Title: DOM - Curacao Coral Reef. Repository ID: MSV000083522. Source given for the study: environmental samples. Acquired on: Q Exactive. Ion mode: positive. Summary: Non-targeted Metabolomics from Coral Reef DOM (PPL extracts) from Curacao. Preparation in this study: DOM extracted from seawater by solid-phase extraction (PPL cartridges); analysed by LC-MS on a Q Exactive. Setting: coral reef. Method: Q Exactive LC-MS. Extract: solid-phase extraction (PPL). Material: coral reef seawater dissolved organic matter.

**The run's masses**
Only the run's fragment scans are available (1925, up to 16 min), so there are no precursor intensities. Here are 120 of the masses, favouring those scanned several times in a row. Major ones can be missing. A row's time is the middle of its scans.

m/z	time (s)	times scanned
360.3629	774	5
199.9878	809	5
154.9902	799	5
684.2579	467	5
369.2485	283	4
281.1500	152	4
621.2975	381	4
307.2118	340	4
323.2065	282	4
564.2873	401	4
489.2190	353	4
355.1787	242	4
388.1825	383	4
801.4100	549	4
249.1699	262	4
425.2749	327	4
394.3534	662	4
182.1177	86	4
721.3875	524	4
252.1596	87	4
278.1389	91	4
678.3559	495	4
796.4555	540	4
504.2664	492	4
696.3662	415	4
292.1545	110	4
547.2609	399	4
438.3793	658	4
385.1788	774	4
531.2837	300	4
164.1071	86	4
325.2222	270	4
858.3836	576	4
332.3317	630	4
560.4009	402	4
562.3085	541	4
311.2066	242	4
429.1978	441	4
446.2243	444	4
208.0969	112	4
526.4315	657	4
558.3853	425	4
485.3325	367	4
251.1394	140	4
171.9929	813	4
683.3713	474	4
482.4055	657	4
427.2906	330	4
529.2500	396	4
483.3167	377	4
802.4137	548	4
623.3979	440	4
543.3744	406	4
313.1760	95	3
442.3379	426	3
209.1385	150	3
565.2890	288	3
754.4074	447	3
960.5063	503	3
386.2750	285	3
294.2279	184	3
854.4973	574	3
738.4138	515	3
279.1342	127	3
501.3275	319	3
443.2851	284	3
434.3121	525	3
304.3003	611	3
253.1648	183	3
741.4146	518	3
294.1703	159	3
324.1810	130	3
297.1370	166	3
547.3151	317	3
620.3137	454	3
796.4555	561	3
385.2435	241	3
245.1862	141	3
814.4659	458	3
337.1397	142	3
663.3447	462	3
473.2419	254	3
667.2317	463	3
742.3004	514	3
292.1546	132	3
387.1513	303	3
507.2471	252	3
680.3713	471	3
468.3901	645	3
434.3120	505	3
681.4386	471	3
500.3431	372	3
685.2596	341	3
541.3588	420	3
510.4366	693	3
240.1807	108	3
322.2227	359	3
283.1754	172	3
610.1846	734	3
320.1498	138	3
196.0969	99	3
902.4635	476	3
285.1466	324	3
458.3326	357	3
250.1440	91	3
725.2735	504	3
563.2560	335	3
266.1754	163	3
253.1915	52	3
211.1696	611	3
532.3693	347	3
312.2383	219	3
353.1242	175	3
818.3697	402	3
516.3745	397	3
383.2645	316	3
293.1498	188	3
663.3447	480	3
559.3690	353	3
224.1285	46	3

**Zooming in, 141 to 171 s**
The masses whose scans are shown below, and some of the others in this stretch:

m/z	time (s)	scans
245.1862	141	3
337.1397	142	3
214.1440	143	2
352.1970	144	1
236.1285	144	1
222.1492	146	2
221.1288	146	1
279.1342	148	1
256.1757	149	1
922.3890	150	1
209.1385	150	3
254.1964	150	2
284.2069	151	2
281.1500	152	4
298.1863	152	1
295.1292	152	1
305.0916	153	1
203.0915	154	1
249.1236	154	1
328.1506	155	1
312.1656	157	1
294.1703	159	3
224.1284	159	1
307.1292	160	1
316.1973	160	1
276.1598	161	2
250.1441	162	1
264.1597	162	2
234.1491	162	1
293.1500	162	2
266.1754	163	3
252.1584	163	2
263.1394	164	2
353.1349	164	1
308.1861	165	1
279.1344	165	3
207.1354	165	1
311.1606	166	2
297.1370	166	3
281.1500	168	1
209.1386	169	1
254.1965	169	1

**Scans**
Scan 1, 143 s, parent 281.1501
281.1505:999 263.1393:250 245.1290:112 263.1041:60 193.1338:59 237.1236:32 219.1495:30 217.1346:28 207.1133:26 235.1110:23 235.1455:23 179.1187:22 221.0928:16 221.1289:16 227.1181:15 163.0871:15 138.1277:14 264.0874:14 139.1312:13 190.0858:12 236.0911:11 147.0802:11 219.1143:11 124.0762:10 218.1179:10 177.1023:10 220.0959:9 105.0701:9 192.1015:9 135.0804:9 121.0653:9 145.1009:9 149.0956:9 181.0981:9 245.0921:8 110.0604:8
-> Ion formula C14H21N2O4+; adduct and structure open. Estimated probability 0.97.

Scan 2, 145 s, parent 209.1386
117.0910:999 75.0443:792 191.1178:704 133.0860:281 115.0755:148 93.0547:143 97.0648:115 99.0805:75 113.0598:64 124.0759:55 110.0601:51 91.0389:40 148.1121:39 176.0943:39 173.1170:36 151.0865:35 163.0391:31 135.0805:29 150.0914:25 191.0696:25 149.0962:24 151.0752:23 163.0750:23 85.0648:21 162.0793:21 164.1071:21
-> C9H21O5+; most likely C9H20O5 as [M+H]+. No structure assigned. Estimated probability 0.98.

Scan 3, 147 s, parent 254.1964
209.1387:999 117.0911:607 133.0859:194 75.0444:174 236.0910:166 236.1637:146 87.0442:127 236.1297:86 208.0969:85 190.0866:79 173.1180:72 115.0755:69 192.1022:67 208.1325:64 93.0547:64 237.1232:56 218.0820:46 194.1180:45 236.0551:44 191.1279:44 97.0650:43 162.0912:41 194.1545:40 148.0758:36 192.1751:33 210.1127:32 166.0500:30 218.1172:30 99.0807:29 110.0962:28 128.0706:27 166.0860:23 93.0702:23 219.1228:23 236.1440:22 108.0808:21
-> Precursor loses C2H7N to 209.1387. C11H28NO5+; most likely C11H24O5 as [M+NH4]+. No structure assigned. Estimated probability 0.83.

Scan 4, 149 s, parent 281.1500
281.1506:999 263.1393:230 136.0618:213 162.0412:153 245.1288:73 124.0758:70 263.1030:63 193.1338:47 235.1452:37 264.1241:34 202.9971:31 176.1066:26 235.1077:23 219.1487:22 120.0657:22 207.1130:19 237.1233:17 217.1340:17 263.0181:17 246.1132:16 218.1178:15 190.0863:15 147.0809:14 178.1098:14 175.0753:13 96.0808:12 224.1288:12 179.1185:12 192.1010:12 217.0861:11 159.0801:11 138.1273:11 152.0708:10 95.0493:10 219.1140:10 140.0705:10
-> Precursor loses NH3 to 264.1241, H2O to 263.1393, 2 H2O to 245.1288, CH2O2 to 235.1452. Tentative composition C14H21N2O4+. Estimated probability 0.57.

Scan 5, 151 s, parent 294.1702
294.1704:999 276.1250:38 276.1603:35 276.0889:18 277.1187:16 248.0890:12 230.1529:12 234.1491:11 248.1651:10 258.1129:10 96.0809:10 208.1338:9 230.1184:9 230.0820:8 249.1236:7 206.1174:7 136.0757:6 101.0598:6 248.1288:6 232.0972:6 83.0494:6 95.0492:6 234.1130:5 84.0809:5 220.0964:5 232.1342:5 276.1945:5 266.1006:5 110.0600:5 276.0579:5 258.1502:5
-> Precursor loses H2O to 276.1603, CH2O2 to 248.1651, C2H4O2 to 234.1491, CH2O2 + H2O to 230.1529. Tentative composition C16H24NO4+. Estimated probability 0.66.

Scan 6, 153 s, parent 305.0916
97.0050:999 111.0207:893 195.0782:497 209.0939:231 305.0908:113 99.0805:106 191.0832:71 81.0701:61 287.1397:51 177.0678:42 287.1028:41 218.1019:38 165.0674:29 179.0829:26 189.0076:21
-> Tentative composition C9H23O7P2+. Estimated probability 0.89.

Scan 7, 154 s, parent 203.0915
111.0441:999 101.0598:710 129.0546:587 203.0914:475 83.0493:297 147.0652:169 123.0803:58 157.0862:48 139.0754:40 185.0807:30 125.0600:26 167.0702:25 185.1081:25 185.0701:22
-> C9H15O5+; most likely C9H14O5 as [M+H]+. No structure assigned. Estimated probability 0.72.
Ranked candidates:
6-(2,3-dihydroxypropoxy)-6-oxohexanoic acid, O=C(O)CCCCC(=O)OCC(O)CO as [M+H-H2O]+: 9%
6-(oxiran-2-ylmethoxy)-6-oxohexanoic acid, O=C(O)CCCCC(=O)OCC1CO1 as [M+H]+: 3%
O=C1CCCCC(=O)OCC(O)CO1 as [M+H]+ (in silico): 3%
none of these: 85%

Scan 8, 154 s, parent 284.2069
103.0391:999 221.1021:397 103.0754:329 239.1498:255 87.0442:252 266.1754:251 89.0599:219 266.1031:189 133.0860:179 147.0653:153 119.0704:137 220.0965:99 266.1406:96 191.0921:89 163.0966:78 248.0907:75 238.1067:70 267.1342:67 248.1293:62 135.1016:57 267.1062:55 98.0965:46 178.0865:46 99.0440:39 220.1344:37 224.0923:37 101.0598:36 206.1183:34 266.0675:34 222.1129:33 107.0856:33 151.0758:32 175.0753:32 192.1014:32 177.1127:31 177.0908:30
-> Precursor loses C2H7N to 239.1498. C12H30NO6+; most likely C12H26O6 as [M+NH4]+. No structure assigned. Estimated probability 0.87.

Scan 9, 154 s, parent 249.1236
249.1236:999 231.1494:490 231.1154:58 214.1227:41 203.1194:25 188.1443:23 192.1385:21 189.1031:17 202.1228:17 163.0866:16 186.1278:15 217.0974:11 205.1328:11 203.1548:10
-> Tentative composition C13H17N2O3+. A better scan would help confirm this.

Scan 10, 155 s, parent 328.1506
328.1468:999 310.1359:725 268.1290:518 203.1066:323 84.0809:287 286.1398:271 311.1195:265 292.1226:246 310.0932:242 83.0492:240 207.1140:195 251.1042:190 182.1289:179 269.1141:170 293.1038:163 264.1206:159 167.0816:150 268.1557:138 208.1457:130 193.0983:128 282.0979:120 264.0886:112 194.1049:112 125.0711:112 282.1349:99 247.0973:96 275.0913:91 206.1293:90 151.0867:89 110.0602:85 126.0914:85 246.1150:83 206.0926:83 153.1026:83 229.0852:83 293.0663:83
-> Precursor loses C2H2O to 286.1398, C2H4O2 to 268.1290, C8H13NO5 to 125.0711. Small ions: 167.0816 C8H11N2O2+, 151.0867 C8H11N2O+, 125.0711 C6H9N2O+, 84.0809 C5H10N+, 83.0492 C5H7O+. Formula: undetermined. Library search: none.

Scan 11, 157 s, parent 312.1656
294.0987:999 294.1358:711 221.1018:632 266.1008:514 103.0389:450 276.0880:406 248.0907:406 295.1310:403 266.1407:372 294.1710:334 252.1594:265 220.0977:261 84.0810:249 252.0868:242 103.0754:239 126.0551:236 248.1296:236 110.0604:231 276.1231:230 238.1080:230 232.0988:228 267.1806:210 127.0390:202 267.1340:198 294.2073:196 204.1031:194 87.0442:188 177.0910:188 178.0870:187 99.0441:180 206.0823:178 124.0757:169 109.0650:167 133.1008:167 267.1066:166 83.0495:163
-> Precursor loses C3H9NO2 to 221.1018. Tentative composition C12H26NO8+. This ion alone may not settle the call.

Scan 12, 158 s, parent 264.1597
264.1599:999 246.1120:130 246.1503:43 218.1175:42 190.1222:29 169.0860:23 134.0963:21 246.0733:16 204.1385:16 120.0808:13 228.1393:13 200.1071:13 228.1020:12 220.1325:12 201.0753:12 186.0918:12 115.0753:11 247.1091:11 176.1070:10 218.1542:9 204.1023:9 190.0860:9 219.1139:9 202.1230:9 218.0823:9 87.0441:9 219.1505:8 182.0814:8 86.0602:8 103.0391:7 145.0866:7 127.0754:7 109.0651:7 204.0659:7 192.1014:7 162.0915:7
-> Precursor loses 2 H2O to 228.1393, C2H6O to 218.1175, C2H4O2 to 204.1385. Ion formula C15H22NO3+; adduct and structure open.

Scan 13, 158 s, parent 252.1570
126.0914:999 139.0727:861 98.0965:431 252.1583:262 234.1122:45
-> Tentative composition C12H23NNaO3+. This ion alone may not settle the call. Estimated probability 0.53.

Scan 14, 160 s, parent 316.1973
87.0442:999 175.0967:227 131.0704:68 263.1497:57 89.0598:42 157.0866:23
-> Tentative composition C12H30NO8+. Estimated probability 0.66.

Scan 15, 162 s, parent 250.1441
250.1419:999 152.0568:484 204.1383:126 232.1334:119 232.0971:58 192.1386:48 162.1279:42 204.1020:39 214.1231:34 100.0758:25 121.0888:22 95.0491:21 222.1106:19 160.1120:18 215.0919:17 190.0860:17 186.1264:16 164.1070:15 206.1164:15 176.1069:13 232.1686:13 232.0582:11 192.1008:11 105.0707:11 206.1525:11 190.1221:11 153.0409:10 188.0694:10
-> Precursor loses H2O to 232.1334, CH2O2 to 204.1383. Small ions: 162.1279 C11H16N+, 100.0758 C5H10NO+. Formula: undetermined. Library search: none.

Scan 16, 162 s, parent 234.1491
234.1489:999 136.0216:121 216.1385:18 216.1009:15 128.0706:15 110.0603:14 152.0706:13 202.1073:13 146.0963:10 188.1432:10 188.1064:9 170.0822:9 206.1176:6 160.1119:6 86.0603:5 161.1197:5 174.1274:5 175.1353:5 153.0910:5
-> Precursor loses H2O to 216.1385. Tentative composition C14H20NO2+.

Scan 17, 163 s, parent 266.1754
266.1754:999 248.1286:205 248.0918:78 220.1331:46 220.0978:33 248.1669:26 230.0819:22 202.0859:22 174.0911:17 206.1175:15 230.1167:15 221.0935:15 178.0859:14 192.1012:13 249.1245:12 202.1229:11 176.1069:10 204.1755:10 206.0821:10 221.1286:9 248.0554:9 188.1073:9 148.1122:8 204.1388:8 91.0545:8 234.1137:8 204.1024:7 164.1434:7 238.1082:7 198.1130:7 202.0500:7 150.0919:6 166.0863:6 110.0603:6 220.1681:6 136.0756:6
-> Precursor loses C2H6O to 220.1331. Ion formula C15H24NO3+; adduct and structure open.

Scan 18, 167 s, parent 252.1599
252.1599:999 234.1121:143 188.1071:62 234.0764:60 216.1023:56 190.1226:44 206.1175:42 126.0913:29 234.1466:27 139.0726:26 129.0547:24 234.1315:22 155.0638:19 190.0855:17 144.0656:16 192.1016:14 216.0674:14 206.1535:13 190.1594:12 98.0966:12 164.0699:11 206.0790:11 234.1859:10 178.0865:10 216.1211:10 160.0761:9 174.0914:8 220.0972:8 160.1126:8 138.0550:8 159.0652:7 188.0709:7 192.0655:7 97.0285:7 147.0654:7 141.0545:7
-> Precursor loses C2H6O to 206.1175. Tentative composition C14H22NO3+.

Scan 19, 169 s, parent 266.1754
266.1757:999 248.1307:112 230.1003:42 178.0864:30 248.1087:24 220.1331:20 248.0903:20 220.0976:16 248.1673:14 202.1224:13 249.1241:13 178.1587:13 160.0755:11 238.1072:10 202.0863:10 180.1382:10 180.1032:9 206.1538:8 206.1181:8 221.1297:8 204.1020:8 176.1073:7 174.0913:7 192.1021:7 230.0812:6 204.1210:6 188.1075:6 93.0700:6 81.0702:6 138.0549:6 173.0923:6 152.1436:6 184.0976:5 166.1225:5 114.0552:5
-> Precursor loses C2H6O to 220.1331. Tentative composition C15H24NO3+.

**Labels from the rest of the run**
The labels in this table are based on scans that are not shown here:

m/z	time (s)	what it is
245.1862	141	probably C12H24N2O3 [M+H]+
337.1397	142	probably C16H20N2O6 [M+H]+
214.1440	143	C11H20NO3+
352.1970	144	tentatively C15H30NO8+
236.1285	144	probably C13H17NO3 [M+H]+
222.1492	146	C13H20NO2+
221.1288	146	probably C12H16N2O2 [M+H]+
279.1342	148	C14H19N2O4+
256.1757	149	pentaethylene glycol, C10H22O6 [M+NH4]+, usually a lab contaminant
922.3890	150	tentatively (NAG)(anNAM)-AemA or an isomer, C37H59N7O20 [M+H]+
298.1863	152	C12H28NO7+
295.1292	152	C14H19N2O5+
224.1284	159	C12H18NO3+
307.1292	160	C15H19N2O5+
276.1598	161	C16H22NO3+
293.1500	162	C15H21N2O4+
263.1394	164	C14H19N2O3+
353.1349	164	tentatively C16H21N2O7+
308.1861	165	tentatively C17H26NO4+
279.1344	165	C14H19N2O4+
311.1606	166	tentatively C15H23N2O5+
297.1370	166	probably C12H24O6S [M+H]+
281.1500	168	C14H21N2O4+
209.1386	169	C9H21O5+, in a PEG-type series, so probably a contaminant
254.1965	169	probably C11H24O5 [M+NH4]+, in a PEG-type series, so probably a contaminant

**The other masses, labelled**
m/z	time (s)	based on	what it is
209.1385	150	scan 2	probably C9H20O5 [M+H]+
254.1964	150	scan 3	probably C11H24O5 [M+NH4]+
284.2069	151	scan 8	probably C12H26O6 [M+NH4]+
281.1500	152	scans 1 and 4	C14H21N2O4+
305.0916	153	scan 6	tentatively C9H23O7P2+
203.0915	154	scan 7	probably C9H14O5 [M+H]+
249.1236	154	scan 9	tentatively C13H17N2O3+
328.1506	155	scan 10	not assigned
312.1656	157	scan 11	tentatively C12H26NO8+
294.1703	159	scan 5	tentatively C16H24NO4+
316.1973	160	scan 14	tentatively C12H30NO8+
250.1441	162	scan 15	not assigned
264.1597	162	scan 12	probably C15H22NO3+
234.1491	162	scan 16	tentatively C14H20NO2+
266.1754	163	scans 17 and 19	probably C15H24NO3+
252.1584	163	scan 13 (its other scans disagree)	tentatively C12H23NNaO3+
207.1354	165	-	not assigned